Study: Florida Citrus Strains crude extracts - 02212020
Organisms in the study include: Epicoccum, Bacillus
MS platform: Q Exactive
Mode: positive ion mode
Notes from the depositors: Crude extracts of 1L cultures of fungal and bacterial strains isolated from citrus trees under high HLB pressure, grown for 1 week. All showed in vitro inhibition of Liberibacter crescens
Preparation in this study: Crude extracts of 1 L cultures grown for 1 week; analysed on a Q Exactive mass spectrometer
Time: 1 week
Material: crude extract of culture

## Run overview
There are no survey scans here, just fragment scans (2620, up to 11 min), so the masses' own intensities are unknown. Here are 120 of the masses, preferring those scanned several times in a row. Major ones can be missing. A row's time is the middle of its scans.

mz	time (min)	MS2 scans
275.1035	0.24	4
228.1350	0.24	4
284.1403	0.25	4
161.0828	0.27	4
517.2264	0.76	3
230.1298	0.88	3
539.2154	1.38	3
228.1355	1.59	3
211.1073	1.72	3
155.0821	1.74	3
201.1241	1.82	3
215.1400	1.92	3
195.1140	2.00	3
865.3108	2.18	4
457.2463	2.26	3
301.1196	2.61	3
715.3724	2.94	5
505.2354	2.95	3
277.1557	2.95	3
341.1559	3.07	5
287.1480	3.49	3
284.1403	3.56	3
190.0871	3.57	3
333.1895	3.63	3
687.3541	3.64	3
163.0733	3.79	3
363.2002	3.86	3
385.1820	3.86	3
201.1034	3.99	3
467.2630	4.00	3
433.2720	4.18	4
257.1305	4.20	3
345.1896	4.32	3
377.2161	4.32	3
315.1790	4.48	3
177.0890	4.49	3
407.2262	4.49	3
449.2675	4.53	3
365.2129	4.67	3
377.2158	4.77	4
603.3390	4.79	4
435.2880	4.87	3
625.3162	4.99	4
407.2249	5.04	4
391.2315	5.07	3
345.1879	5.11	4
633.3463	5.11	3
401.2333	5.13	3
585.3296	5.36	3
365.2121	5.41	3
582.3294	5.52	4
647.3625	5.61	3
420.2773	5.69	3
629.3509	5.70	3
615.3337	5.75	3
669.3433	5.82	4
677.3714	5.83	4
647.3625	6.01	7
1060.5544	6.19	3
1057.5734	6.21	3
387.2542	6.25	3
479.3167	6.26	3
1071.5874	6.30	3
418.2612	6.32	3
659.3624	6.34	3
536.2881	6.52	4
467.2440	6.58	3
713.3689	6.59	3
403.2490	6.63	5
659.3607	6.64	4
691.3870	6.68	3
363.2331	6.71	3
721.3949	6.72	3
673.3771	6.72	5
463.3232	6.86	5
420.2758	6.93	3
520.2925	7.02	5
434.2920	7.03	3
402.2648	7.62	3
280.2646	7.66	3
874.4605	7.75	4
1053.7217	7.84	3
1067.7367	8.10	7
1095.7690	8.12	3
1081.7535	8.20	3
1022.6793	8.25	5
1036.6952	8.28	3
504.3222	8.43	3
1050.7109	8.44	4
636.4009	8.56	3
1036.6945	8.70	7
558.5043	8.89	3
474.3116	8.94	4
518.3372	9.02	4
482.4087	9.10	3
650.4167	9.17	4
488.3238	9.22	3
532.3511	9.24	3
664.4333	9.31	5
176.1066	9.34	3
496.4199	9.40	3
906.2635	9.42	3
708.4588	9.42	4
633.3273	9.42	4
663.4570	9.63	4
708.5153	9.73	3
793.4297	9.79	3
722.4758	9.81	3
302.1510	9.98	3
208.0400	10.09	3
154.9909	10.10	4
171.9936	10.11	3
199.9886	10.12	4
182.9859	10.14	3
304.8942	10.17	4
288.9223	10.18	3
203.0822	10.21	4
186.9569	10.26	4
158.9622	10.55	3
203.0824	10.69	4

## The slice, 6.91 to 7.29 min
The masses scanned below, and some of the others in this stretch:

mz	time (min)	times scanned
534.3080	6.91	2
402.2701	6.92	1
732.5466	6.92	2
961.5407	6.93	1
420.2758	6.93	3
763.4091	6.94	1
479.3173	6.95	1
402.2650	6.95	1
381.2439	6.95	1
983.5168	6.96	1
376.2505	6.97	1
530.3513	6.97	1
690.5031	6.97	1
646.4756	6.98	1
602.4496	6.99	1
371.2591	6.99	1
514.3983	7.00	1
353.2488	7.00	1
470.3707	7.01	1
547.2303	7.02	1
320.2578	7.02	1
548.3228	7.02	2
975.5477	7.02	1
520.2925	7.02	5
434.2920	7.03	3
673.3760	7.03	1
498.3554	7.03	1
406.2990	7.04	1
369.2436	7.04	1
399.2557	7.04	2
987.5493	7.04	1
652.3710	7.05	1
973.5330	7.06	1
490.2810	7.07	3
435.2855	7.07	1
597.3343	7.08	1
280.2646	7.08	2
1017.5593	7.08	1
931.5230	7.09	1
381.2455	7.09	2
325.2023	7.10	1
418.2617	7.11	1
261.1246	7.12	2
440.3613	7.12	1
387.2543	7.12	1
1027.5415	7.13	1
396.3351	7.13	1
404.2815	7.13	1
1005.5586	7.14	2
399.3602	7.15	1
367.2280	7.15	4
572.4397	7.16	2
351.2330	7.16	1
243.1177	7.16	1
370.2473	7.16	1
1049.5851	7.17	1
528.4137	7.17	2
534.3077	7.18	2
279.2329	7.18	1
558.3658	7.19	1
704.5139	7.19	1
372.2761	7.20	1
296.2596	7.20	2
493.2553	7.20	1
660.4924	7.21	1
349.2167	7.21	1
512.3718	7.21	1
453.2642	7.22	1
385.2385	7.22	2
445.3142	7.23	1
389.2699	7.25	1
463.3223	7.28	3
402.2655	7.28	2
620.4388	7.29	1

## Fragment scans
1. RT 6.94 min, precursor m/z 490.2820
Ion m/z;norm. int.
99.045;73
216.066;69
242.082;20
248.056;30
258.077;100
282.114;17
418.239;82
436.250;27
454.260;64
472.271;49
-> Composition C27H40NO7+; not identified further. (p = 0.99).
Fragment ions: 99.045 = C5H7O2+ | 216.066 = C12H10NO3+ | 242.082 = C14H12NO3+ | 248.056 = C12H10NO5+ | 258.077 = C14H12NO4+ | 418.239 = C27H32NO3+ | 436.250 = C27H34NO4+ (loss of 3 H2O) | 454.260 = C27H36NO5+ (loss of 2 H2O) | 472.271 = C27H38NO6+ (loss of H2O)

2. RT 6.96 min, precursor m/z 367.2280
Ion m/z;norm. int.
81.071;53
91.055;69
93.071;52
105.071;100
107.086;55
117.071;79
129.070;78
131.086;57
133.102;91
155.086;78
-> Composition C24H31O3+; not identified further. (p = 1.00).
Fragment ions: 81.071 = C6H9+ | 91.055 = C7H7+ | 93.071 = C7H9+ | 105.071 = C8H9+ | 107.086 = C8H11+ | 117.071 = C9H9+ | 129.070 = C10H9+ | 131.086 = C10H11+ | 133.102 = C10H13+ | 155.086 = C12H11+

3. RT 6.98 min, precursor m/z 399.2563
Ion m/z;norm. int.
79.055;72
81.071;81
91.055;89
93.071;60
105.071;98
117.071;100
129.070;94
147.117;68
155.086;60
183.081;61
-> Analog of Bufalin (CC12CCC(O)CC1CCC1C2CCC2(C)C(c3ccc(=O)oc3)CCC12O); mass difference +12.0000, +C. Ion C25H35O4+, neutral C25H34O4. Treat the relationship as a lead only.
Fragment ions: 79.055 = C6H7+ | 81.071 = C6H9+ | 91.055 = C7H7+ | 93.071 = C7H9+ | 105.071 = C8H9+ | 117.071 = C9H9+ | 129.070 = C10H9+ | 147.117 = C11H15+ | 155.086 = C12H11+ | 183.081 = C13H11O+

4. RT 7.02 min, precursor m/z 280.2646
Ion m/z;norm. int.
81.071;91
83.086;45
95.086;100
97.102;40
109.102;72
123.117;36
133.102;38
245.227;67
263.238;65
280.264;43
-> Composition C18H34NO+; not identified further. (p = 0.99). Class: Fatty Acyls.
Fragment ions: 81.071 = C6H9+ | 83.086 = C6H11+ | 95.086 = C7H11+ | 97.102 = C7H13+ | 109.102 = C8H13+ | 123.117 = C9H15+ | 133.102 = C10H13+ | 245.227 = C18H29+ (loss of H2O + NH3) | 263.238 = C18H31O+ (loss of NH3) | 280.264 = C18H34NO+ (precursor)

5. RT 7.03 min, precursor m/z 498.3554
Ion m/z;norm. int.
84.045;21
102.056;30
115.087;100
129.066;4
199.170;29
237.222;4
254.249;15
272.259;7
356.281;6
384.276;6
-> Likely formula C26H47N3O6 ([M+H]+, ion C26H48N3O6+). (p = 0.77).
Fragment ions: 84.045 = C4H6NO+ | 102.056 = C4H8NO2+ | 115.087 = C5H11N2O+ | 199.170 = C12H23O2+ | 254.249 = C16H32NO+ | 272.259 = C16H34NO2+ | 356.281 = C20H38NO4+ | 384.276 = C21H38NO5+

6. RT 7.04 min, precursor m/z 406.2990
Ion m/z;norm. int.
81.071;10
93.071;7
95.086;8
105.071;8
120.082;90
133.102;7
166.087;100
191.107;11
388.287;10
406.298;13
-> Likely formula C24H39NO4 ([M+H]+, ion C24H40NO4+). (p = 0.95). Class: Carboxylic acids and derivatives.
Fragment ions: 81.071 = C6H9+ | 93.071 = C7H9+ | 95.086 = C7H11+ | 105.071 = C8H9+ | 120.082 = C8H10N+ | 133.102 = C10H13+ | 166.087 = C9H12NO2+ | 191.107 = C12H15O2+ | 388.287 = C24H38NO3+ (loss of H2O) | 406.298 = C24H40NO4+ (precursor)

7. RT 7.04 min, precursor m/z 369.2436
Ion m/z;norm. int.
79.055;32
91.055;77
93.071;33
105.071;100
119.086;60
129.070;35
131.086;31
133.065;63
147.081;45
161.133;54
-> Composition C24H33O3+; not identified further. Another ion of the same compound would help confirm this. (p = 0.93).
Fragment ions: 79.055 = C6H7+ | 91.055 = C7H7+ | 93.071 = C7H9+ | 105.071 = C8H9+ | 119.086 = C9H11+ | 129.070 = C10H9+ | 131.086 = C10H11+ | 133.065 = C9H9O+ | 147.081 = C10H11O+ | 161.133 = C12H17+

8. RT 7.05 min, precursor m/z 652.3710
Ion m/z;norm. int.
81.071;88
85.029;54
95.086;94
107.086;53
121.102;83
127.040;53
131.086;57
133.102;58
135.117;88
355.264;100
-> Ion formula probably C34H54NO11+. (p = 0.63).
Fragment ions: 81.071 = C6H9+ | 85.029 = C4H5O2+ | 95.086 = C7H11+ | 107.086 = C8H11+ | 121.102 = C9H13+ | 127.040 = C6H7O3+ | 131.086 = C10H11+ | 133.102 = C10H13+ | 135.117 = C10H15+ | 355.264 = C24H35O2+

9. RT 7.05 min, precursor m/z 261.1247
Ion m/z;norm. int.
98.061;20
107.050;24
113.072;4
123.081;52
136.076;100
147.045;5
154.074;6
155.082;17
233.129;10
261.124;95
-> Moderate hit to cyclo(tyrosyl-prolyl), O=C1NC(Cc2ccc(O)cc2)C(=O)N2CCCC12; C14H16N2O3 as [M+H]+. The formula is firmer than the structure. Belongs to Organic acids and derivatives / Carboxylic acids and derivatives.
Fragment ions: 98.061 = C5H8NO+ | 107.050 = C7H7O+ | 113.072 = C5H9N2O+ | 136.076 = C8H10NO+ | 147.045 = C9H7O2+ | 155.082 = C7H11N2O2+ | 233.129 = C13H17N2O2+ (loss of CO) | 261.124 = C14H17N2O3+ (precursor)

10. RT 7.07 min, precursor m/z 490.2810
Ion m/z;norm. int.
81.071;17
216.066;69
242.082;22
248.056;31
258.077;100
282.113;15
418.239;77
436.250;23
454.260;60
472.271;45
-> Composition C27H40NO7+; not identified further. (p = 0.99).
Fragment ions: 81.071 = C6H9+ | 216.066 = C12H10NO3+ | 242.082 = C14H12NO3+ | 248.056 = C12H10NO5+ | 258.077 = C14H12NO4+ | 418.239 = C27H32NO3+ | 436.250 = C27H34NO4+ (loss of 3 H2O) | 454.260 = C27H36NO5+ (loss of 2 H2O) | 472.271 = C27H38NO6+ (loss of H2O)

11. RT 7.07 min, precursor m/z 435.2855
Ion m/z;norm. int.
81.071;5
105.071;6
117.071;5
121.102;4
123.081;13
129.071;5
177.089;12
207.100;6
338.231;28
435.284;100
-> By mass alone: 129.071 C10H9+, 123.081 C8H11O+, 121.102 C9H13+, 117.071 C9H9+, 105.071 C8H9+, 81.071 C6H9+.

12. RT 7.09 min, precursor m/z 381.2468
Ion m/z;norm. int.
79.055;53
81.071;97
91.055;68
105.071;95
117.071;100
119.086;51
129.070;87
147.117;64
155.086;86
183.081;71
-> Formula candidates: C22H37O3S+ 0.75. Assuming C22H37O3S+: fragments: 183.081 C13H11O+, 155.086 C12H11+, 147.117 C11H15+, 129.070 C10H9+, 119.086 C9H11+, 117.071 C9H9+, 105.071 C8H9+, 91.055 C7H7+, 81.071 C6H9+, 79.055 C6H7+.

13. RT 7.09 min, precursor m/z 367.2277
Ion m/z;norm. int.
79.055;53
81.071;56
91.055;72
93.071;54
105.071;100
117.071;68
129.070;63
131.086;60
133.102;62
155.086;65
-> Composition C24H31O3+; not identified further. (p = 1.00).
Fragment ions: 79.055 = C6H7+ | 81.071 = C6H9+ | 91.055 = C7H7+ | 93.071 = C7H9+ | 105.071 = C8H9+ | 117.071 = C9H9+ | 129.070 = C10H9+ | 131.086 = C10H11+ | 133.102 = C10H13+ | 155.086 = C12H11+

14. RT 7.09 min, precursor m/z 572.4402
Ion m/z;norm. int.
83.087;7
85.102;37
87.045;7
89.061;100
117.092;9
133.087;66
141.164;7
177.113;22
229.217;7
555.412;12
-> [M+NH4]+ of C28H58O10; a weak lead is CCCCCCCCCCOCCOCCOCCOCCOCCOCCOCCOCCOCCO or something close to it. (p = 0.56). Class: Organooxygen compounds.
Fragment ions: 83.087 = C6H11+ | 85.102 = C6H13+ | 87.045 = C4H7O2+ | 89.061 = C4H9O2+ | 117.092 = C6H13O2+ | 133.087 = C6H13O3+ | 141.164 = C10H21+ | 177.113 = C8H17O4+ | 229.217 = C14H29O2+ | 555.412 = C28H59O10+ (loss of NH3)

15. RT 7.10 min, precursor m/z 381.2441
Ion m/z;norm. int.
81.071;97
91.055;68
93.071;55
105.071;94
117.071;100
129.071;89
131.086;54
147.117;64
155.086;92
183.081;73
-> Composition C25H33O3+; not identified further. (p = 1.00).
Fragment ions: 81.071 = C6H9+ | 91.055 = C7H7+ | 93.071 = C7H9+ | 105.071 = C8H9+ | 117.071 = C9H9+ | 129.071 = C10H9+ | 131.086 = C10H11+ | 147.117 = C11H15+ | 155.086 = C12H11+ | 183.081 = C13H11O+

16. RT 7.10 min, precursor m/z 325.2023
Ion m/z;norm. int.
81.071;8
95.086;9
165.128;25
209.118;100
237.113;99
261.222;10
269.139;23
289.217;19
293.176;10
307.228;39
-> Ion formula probably C18H29O5+. (p = 0.54).
Fragment ions: 81.071 = C6H9+ | 95.086 = C7H11+ | 165.128 = C11H17O+ | 209.118 = C12H17O3+ | 237.113 = C13H17O4+ (loss of C5H12O) | 269.139 = C14H21O5+ (loss of C4H8) | 293.176 = C17H25O4+ (loss of CH4O)

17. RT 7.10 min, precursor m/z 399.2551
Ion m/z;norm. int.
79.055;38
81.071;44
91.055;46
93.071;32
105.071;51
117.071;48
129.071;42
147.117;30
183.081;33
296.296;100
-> Likely formula C25H34O4 ([M+H]+, ion C25H35O4+). (p = 0.80).
Fragment ions: 79.055 = C6H7+ | 81.071 = C6H9+ | 91.055 = C7H7+ | 93.071 = C7H9+ | 105.071 = C8H9+ | 117.071 = C9H9+ | 129.071 = C10H9+ | 147.117 = C11H15+ | 183.081 = C13H11O+

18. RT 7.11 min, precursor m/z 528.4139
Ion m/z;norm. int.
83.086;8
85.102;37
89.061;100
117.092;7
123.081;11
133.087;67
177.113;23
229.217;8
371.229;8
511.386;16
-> Likely formula C26H54O9 ([M+NH4]+, ion C26H58NO9+). (p = 0.99). Class: Organooxygen compounds.
Chance of each structure for C26H54O9 [M+NH4]+: CCCCCCCCCCOCCOCCOCCOCCOCCOCCOCCOCCO (0.46) | CC(C)CCCCCCCOCCOCCOCCOCCOCCOCCOCCOCCO (0.05) | none of these (0.49)
Fragment ions: 83.086 = C6H11+ | 85.102 = C6H13+ | 89.061 = C4H9O2+ | 117.092 = C6H13O2+ | 123.081 = C8H11O+ | 133.087 = C6H13O3+ | 177.113 = C8H17O4+ | 229.217 = C14H29O2+ | 371.229 = C16H35O9+ | 511.386 = C26H55O9+ (loss of NH3)

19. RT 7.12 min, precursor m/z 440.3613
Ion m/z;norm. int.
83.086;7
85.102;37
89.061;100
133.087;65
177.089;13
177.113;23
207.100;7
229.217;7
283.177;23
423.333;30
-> Likely formula C22H46O7 ([M+NH4]+, ion C22H50NO7+). (p = 0.98). Class: Organooxygen compounds.
Chance of each structure for C22H46O7 [M+NH4]+: CCCCCCCCCCOCCOCCOCCOCCOCCOCCO (0.45) | CC(C)CCCCCCCOCCOCCOCCOCCOCCOCCO (0.06) | none of these (0.49)
Fragment ions: 83.086 = C6H11+ | 85.102 = C6H13+ | 89.061 = C4H9O2+ | 133.087 = C6H13O3+ | 177.113 = C8H17O4+ | 229.217 = C14H29O2+ | 283.177 = C12H27O7+ | 423.333 = C22H47O7+ (loss of NH3)

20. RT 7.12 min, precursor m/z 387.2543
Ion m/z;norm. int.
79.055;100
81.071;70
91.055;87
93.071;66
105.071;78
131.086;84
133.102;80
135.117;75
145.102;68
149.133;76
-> Likely formula C24H34O4 ([M+H]+, ion C24H35O4+). (p = 0.88).
Fragment ions: 79.055 = C6H7+ | 81.071 = C6H9+ | 91.055 = C7H7+ | 93.071 = C7H9+ | 105.071 = C8H9+ | 131.086 = C10H11+ | 133.102 = C10H13+ | 135.117 = C10H15+ | 145.102 = C11H13+ | 149.133 = C11H17+

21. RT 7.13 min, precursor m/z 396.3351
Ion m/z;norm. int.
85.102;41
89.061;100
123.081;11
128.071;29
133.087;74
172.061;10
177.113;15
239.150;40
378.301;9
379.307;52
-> Composition C20H46NO6+; not identified further. (p = 1.00). Class: Organooxygen compounds.
Fragment ions: 85.102 = C6H13+ | 89.061 = C4H9O2+ | 123.081 = C8H11O+ | 133.087 = C6H13O3+ | 177.113 = C8H17O4+ | 239.150 = C10H23O6+ | 379.307 = C20H43O6+ (loss of NH3)

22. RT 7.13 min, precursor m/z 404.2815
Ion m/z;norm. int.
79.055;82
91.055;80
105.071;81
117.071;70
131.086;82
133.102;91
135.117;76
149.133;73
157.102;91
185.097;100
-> Appears at about the same time as scan 20, and together they fit one molecule, C24H34O4, as [M+H]+ there and [M+NH4]+ here. The ion is then C24H38NO4+.
Fragment ions: 79.055 = C6H7+ | 91.055 = C7H7+ | 105.071 = C8H9+ | 117.071 = C9H9+ | 131.086 = C10H11+ | 133.102 = C10H13+ | 135.117 = C10H15+ | 149.133 = C11H17+ | 157.102 = C12H13+ | 185.097 = C13H13O+

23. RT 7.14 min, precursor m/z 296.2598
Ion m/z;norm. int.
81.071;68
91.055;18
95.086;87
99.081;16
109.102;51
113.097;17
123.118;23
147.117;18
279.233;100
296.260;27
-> Composition C18H34NO2+; not identified further. (p = 1.00).
Fragment ions: 81.071 = C6H9+ | 91.055 = C7H7+ | 95.086 = C7H11+ | 99.081 = C6H11O+ | 109.102 = C8H13+ | 113.097 = C7H13O+ | 123.118 = C9H15+ | 147.117 = C11H15+ | 279.233 = C18H31O2+ (loss of NH3) | 296.260 = C18H34NO2+ (precursor)

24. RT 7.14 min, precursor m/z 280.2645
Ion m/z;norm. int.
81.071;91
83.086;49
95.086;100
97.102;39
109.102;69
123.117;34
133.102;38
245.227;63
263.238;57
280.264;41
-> Composition C18H34NO+; not identified further. (p = 0.99). Class: Fatty Acyls.
Fragment ions: 81.071 = C6H9+ | 83.086 = C6H11+ | 95.086 = C7H11+ | 97.102 = C7H13+ | 109.102 = C8H13+ | 123.117 = C9H15+ | 133.102 = C10H13+ | 245.227 = C18H29+ (loss of H2O + NH3) | 263.238 = C18H31O+ (loss of NH3) | 280.264 = C18H34NO+ (precursor)

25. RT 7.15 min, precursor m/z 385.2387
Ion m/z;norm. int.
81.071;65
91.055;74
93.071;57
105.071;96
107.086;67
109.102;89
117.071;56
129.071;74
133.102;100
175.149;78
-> Composition C24H33O4+; not identified further. (p = 1.00).
Chance of each structure for C24H34O5 [M+H-H2O]+: macrolactin F, CC1CCCC=CCCC(=O)CC(O)CC=CC=CC(O)CC=CC=CC(=O)O1 (0.18) | CCC1CCCC(O)C(C)C(=O)C=CC=CCC(O)CC=CC=CC=CC(=O)O1 (0.05) | none of these (0.77)
Fragment ions: 81.071 = C6H9+ | 91.055 = C7H7+ | 93.071 = C7H9+ | 105.071 = C8H9+ | 107.086 = C8H11+ | 109.102 = C8H13+ | 117.071 = C9H9+ | 129.071 = C10H9+ | 133.102 = C10H13+ | 175.149 = C13H19+

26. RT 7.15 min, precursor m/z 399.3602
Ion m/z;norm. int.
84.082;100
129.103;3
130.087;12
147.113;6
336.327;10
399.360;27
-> 5-amino-2-(octadecanoylamino)pentanoic acid, CCCCCCCCCCCCCCCCCC(=O)NC(CCCN)C(=O)O or a close isomer (C23H46N2O3, [M+H]+). (p = 0.92). Class: Carboxylic acids and derivatives.
Fragment ions: 84.082 = C5H10N+ | 130.087 = C6H12NO2+ | 147.113 = C6H15N2O2+ | 336.327 = C22H42NO+ (loss of CH5NO2) | 399.360 = C23H47N2O3+ (precursor)

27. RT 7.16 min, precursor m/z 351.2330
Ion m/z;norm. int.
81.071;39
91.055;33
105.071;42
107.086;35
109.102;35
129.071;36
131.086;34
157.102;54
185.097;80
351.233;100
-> Appears at about the same time as scan 20, and together they fit one molecule, C24H34O4, as [M+H]+ there and [M+H-2H2O]+ here. The ion is then C24H31O2+.
Fragment ions: 81.071 = C6H9+ | 91.055 = C7H7+ | 105.071 = C8H9+ | 107.086 = C8H11+ | 109.102 = C8H13+ | 129.071 = C10H9+ | 131.086 = C10H11+ | 157.102 = C12H13+ | 185.097 = C13H13O+ | 351.233 = C24H31O2+ (precursor)

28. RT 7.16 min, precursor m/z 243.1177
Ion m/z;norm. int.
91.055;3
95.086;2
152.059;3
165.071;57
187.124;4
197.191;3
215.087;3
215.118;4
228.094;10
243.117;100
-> Likely Triphenylmethanol, OC(c1ccccc1)(c1ccccc1)c1ccccc1 (C19H16O, [M+H-H2O]+). (p = 0.79). Class: Triphenyl compounds.
Chance of each structure for C19H16O [M+H-H2O]+: Triphenylmethanol, OC(c1ccccc1)(c1ccccc1)c1ccccc1 (0.79) | none of these (0.21)
Fragment ions: 91.055 = C7H7+ | 165.071 = C13H9+ (loss of C6H6) | 215.087 = C17H11+ (loss of C2H4) | 228.094 = C18H12+• | 243.117 = C19H15+ (precursor)

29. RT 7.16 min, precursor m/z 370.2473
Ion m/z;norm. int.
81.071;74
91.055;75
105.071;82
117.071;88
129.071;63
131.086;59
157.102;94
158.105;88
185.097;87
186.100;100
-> By mass alone: 157.102 C12H13+, 131.086 C10H11+, 129.071 C10H9+, 117.071 C9H9+, 105.071 C8H9+, 91.055 C7H7+, 81.071 C6H9+.

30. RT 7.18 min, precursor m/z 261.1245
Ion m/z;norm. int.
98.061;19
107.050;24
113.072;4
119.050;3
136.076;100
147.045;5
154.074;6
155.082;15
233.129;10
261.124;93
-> Level 3: C14H16N2O3 | [M+H]+ | cyclo(tyrosyl-prolyl) or isomer | O=C1NC(Cc2ccc(O)cc2)C(=O)N2CCCC12.
Fragment ions: 98.061 = C5H8NO+ | 107.050 = C7H7O+ | 113.072 = C5H9N2O+ | 119.050 = C8H7O+ | 136.076 = C8H10NO+ | 147.045 = C9H7O2+ | 155.082 = C7H11N2O2+ | 233.129 = C13H17N2O2+ (loss of CO) | 261.124 = C14H17N2O3+ (precursor)

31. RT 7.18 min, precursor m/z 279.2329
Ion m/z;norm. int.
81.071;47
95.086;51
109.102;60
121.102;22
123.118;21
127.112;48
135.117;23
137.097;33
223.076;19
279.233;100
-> Composition C18H31O2+; not identified further. (p = 1.00). Class: Fatty Acyls.
Fragment ions: 81.071 = C6H9+ | 95.086 = C7H11+ | 109.102 = C8H13+ | 121.102 = C9H13+ | 123.118 = C9H15+ | 127.112 = C8H15O+ | 135.117 = C10H15+ | 137.097 = C9H13O+ | 279.233 = C18H31O2+ (precursor)

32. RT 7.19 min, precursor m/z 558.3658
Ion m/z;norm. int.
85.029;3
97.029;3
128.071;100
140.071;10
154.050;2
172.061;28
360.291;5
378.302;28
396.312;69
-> [M+H]+ of C29H51NO9; a weak lead is Epicoccamide, CC(CCCCCCCCCCCCCCOC1OC(CO)C(O)C(O)C1O)C(O)=C1C(=O)C(C)N(C)C1=O or something close to it. (p = 0.61). Class: Fatty Acyls.
Fragment ions: 128.071 = C6H10NO2+ | 140.071 = C7H10NO2+ | 172.061 = C7H10NO4+ | 360.291 = C23H38NO2+ | 378.302 = C23H40NO3+ | 396.312 = C23H42NO4+

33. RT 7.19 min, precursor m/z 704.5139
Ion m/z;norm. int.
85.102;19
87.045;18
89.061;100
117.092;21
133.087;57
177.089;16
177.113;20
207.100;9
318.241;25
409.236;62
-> Likely formula C34H70O13 ([M+NH4]+, ion C34H74NO13+). (p = 0.94). Class: Organooxygen compounds.
Chance of each structure for C34H70O13 [M+NH4]+: CCCCCCCCCCOCCOCCOCCOCCOCCOCCOCCOCCOCCOCCOCCOCCO (0.53) | none of these (0.47)
Fragment ions: 85.102 = C6H13+ | 87.045 = C4H7O2+ | 89.061 = C4H9O2+ | 117.092 = C6H13O2+ | 133.087 = C6H13O3+ | 177.113 = C8H17O4+

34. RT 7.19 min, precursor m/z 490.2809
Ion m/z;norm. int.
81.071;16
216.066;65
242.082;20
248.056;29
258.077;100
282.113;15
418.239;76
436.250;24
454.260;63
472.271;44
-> Likely formula C27H39NO7 ([M+H]+, ion C27H40NO7+). (p = 0.99).
Fragment ions: 81.071 = C6H9+ | 216.066 = C12H10NO3+ | 242.082 = C14H12NO3+ | 248.056 = C12H10NO5+ | 258.077 = C14H12NO4+ | 418.239 = C27H32NO3+ | 436.250 = C27H34NO4+ (loss of 3 H2O) | 454.260 = C27H36NO5+ (loss of 2 H2O) | 472.271 = C27H38NO6+ (loss of H2O)

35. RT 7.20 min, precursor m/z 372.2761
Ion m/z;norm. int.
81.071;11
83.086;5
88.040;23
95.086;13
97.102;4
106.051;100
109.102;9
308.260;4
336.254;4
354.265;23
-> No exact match. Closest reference: FA 17:1 amide of serine ([M+H]+ 356.2795), shifted by +15.9949 (+O). Formula C20H37NO5, [M+H]+. Suggests an extra oxygen (hydroxylated or oxidized form). The link is tentative.
Fragment ions: 81.071 = C6H9+ | 83.086 = C6H11+ | 88.040 = C3H6NO2+ | 95.086 = C7H11+ | 97.102 = C7H13+ | 106.051 = C3H8NO3+ | 109.102 = C8H13+ | 308.260 = C19H34NO2+ (loss of CH2O2 + H2O) | 354.265 = C20H36NO4+ (loss of H2O)

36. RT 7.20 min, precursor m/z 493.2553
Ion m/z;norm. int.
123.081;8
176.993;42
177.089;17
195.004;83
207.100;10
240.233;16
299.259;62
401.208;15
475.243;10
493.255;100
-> Lipid LPG 15:0 (C21H43O9P, [M+Na]+); chains and positions are not fixed. (p = 0.90).
Fragment ions: 123.081 = C8H11O+ | 176.993 = C3H7NaO5P+ | 195.004 = C3H9NaO6P+ | 299.259 = C18H35O3+ | 401.208 = C18H35NaO6P+ (loss of C3H8O3) | 493.255 = C21H43NaO9P+ (precursor)

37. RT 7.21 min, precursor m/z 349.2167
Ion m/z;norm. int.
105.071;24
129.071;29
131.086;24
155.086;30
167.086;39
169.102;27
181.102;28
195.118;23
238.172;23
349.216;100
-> Composition C24H29O2+; not identified further. (p = 0.99).
Fragment ions: 105.071 = C8H9+ | 129.071 = C10H9+ | 131.086 = C10H11+ | 155.086 = C12H11+ | 167.086 = C13H11+ | 169.102 = C13H13+ | 181.102 = C14H13+ | 195.118 = C15H15+ | 238.172 = C18H22+• | 349.216 = C24H29O2+ (precursor)

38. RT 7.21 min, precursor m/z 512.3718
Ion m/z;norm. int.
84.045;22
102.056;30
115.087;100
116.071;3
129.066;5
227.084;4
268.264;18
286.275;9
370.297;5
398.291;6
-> Likely formula C27H49N3O6 ([M+H]+, ion C27H50N3O6+). (p = 0.92). Class: Carboxylic acids and derivatives.
Chance of each structure for C27H49N3O6 [M+H]+: CCCCCCCCCCCCCCC(O)CC(=O)NC(CCC(=O)O)C(=O)N1CCCC1C(N)=O (in silico) (0.06) | CCCCCCCCCCCCCCC(O)CC(=O)NC(CCC(=O)O)C(=O)NC1CCCNC1=O (in silico) (0.04) | none of these (0.90)
Fragment ions: 84.045 = C4H6NO+ | 102.056 = C4H8NO2+ | 115.087 = C5H11N2O+ | 129.066 = C5H9N2O2+ | 268.264 = C17H34NO+ | 286.275 = C17H36NO2+ | 370.297 = C21H40NO4+ | 398.291 = C22H40NO5+

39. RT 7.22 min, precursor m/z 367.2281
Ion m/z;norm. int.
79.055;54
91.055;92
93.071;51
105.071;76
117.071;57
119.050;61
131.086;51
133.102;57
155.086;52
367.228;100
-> Composition C24H31O3+; not identified further. (p = 1.00).
Fragment ions: 79.055 = C6H7+ | 91.055 = C7H7+ | 93.071 = C7H9+ | 105.071 = C8H9+ | 117.071 = C9H9+ | 119.050 = C8H7O+ | 131.086 = C10H11+ | 133.102 = C10H13+ | 155.086 = C12H11+ | 367.228 = C24H31O3+ (precursor)

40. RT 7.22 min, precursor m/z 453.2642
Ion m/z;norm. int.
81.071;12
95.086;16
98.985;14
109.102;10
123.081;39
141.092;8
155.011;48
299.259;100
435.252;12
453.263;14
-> Ion formula probably C21H42O8P+. (p = 0.70). Class: Glycerophospholipids.
Fragment ions: 81.071 = C6H9+ | 95.086 = C7H11+ | 98.985 = H4O4P+ | 109.102 = C8H13+ | 123.081 = C8H11O+ | 141.092 = C8H13O2+ | 155.011 = C3H8O5P+ | 299.259 = C18H35O3+ | 435.252 = C21H40O7P+ (loss of H2O) | 453.263 = C21H42O8P+ (precursor)

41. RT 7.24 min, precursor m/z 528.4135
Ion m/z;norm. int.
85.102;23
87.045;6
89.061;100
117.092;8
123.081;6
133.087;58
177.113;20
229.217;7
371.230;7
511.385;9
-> Likely formula C26H54O9 ([M+NH4]+, ion C26H58NO9+). (p = 0.99). Class: Organooxygen compounds.
Chance of each structure for C26H54O9 [M+NH4]+: CCCCCCCCCCOCCOCCOCCOCCOCCOCCOCCOCCO (0.46) | CC(C)CCCCCCCOCCOCCOCCOCCOCCOCCOCCOCCO (0.05) | none of these (0.49)
Fragment ions: 85.102 = C6H13+ | 87.045 = C4H7O2+ | 89.061 = C4H9O2+ | 117.092 = C6H13O2+ | 123.081 = C8H11O+ | 133.087 = C6H13O3+ | 177.113 = C8H17O4+ | 229.217 = C14H29O2+ | 371.230 = C16H35O9+ | 511.385 = C26H55O9+ (loss of NH3)

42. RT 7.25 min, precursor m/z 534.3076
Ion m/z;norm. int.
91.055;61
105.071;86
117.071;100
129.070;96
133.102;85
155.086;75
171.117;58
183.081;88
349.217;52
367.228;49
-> Likely formula C29H40O8 ([M+NH4]+, ion C29H44NO8+). (p = 0.79).
Fragment ions: 91.055 = C7H7+ | 105.071 = C8H9+ | 117.071 = C9H9+ | 129.070 = C10H9+ | 133.102 = C10H13+ | 155.086 = C12H11+ | 171.117 = C13H15+ | 183.081 = C13H11O+ | 367.228 = C24H31O3+

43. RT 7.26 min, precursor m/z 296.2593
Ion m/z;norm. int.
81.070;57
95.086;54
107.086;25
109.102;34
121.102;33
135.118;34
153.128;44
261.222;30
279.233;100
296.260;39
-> Composition C18H34NO2+; not identified further. (p = 1.00).
Fragment ions: 81.070 = C6H9+ | 95.086 = C7H11+ | 107.086 = C8H11+ | 109.102 = C8H13+ | 121.102 = C9H13+ | 135.118 = C10H15+ | 153.128 = C10H17O+ | 261.222 = C18H29O+ (loss of H2O + NH3) | 279.233 = C18H31O2+ (loss of NH3) | 296.260 = C18H34NO2+ (precursor)

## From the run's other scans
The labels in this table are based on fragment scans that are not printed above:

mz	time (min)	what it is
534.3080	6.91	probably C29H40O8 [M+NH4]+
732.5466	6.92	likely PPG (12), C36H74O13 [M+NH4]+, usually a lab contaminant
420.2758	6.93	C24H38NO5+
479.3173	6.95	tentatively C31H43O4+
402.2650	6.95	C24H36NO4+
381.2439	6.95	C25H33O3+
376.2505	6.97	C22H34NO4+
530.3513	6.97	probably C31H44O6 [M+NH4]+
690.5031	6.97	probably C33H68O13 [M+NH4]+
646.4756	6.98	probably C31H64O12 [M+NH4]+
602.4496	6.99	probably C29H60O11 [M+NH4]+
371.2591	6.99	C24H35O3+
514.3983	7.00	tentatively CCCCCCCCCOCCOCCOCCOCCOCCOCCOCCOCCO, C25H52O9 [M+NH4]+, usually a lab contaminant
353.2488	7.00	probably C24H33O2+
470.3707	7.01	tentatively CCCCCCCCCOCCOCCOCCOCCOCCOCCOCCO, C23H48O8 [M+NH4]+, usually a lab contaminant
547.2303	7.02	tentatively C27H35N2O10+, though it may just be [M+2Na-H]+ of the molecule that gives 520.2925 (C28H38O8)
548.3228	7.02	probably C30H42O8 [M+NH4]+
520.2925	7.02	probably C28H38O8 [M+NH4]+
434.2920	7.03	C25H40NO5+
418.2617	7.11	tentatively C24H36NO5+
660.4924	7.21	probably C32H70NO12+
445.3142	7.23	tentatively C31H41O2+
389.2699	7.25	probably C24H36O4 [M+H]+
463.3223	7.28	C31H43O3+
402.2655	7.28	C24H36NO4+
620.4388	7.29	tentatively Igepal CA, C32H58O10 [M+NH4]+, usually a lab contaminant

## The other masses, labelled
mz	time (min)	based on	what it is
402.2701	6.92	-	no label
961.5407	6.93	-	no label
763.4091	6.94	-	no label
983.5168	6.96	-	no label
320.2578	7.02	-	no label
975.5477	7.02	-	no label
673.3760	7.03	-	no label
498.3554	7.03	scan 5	probably C26H47N3O6 [M+H]+
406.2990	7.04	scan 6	probably C24H39NO4 [M+H]+
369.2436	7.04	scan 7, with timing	probably [M+H-H2O]+ of the molecule that gives 387.2543 (C24H34O4)
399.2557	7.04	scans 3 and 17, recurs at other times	probably C25H34O4 [M+H]+ (perhaps background, or a peak's tail)
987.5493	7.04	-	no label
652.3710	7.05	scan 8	tentatively C34H54NO11+
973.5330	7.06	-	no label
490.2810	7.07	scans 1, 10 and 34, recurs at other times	probably C27H39NO7 [M+H]+ (perhaps background, or a peak's tail)
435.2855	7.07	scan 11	no label
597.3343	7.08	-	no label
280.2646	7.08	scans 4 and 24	C18H34NO+
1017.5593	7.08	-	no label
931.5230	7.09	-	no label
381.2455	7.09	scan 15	C25H33O3+
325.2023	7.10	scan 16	tentatively C18H29O5+
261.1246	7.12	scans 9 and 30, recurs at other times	tentatively cyclo(tyrosyl-prolyl) or an isomer, C14H16N2O3 [M+H]+ (perhaps background, or a peak's tail)
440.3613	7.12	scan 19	probably C22H46O7 [M+NH4]+
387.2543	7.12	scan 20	probably C24H34O4 [M+H]+
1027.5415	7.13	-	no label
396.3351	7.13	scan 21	C20H46NO6+
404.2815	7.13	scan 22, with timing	probably [M+NH4]+ of the molecule that gives 387.2543 (C24H34O4)
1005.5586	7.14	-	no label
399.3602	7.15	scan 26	5-amino-2-(octadecanoylamino)pentanoic acid or an isomer, C23H46N2O3 [M+H]+
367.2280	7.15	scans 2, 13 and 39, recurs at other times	C24H31O3+ (perhaps background, or a peak's tail)
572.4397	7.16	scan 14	tentatively CCCCCCCCCCOCCOCCOCCOCCOCCOCCOCCOCCOCCO or an isomer, C28H58O10 [M+NH4]+, usually a lab contaminant
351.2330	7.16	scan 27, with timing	probably [M+H-2H2O]+ of the molecule that gives 387.2543 (C24H34O4)
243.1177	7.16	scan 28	likely Triphenylmethanol, C19H16O [M+H-H2O]+
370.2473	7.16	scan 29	no label
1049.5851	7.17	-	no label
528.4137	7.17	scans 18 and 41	probably C26H54O9 [M+NH4]+
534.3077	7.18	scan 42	probably C29H40O8 [M+NH4]+
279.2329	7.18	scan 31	C18H31O2+
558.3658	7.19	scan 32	tentatively Epicoccamide or an isomer, C29H51NO9 [M+H]+
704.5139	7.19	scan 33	probably C34H70O13 [M+NH4]+
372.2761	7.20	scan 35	probably C20H37NO5 [M+H]+
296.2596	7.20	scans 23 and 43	C18H34NO2+
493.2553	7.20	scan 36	LPG 15:0, C21H43O9P [M+Na]+
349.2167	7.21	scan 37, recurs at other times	C24H29O2+ (perhaps background, or a peak's tail)
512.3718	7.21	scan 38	probably C27H49N3O6 [M+H]+
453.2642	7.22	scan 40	tentatively C21H42O8P+
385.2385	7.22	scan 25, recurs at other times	C24H33O4+ (perhaps background, or a peak's tail)

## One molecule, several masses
- At 7.12 min, 4 masses probably come from one molecule, C24H34O4: 387.2543 [M+H]+, 404.2815 [M+NH4]+, 369.2436 [M+H-H2O]+ and 351.2330 [M+H-2H2O]+.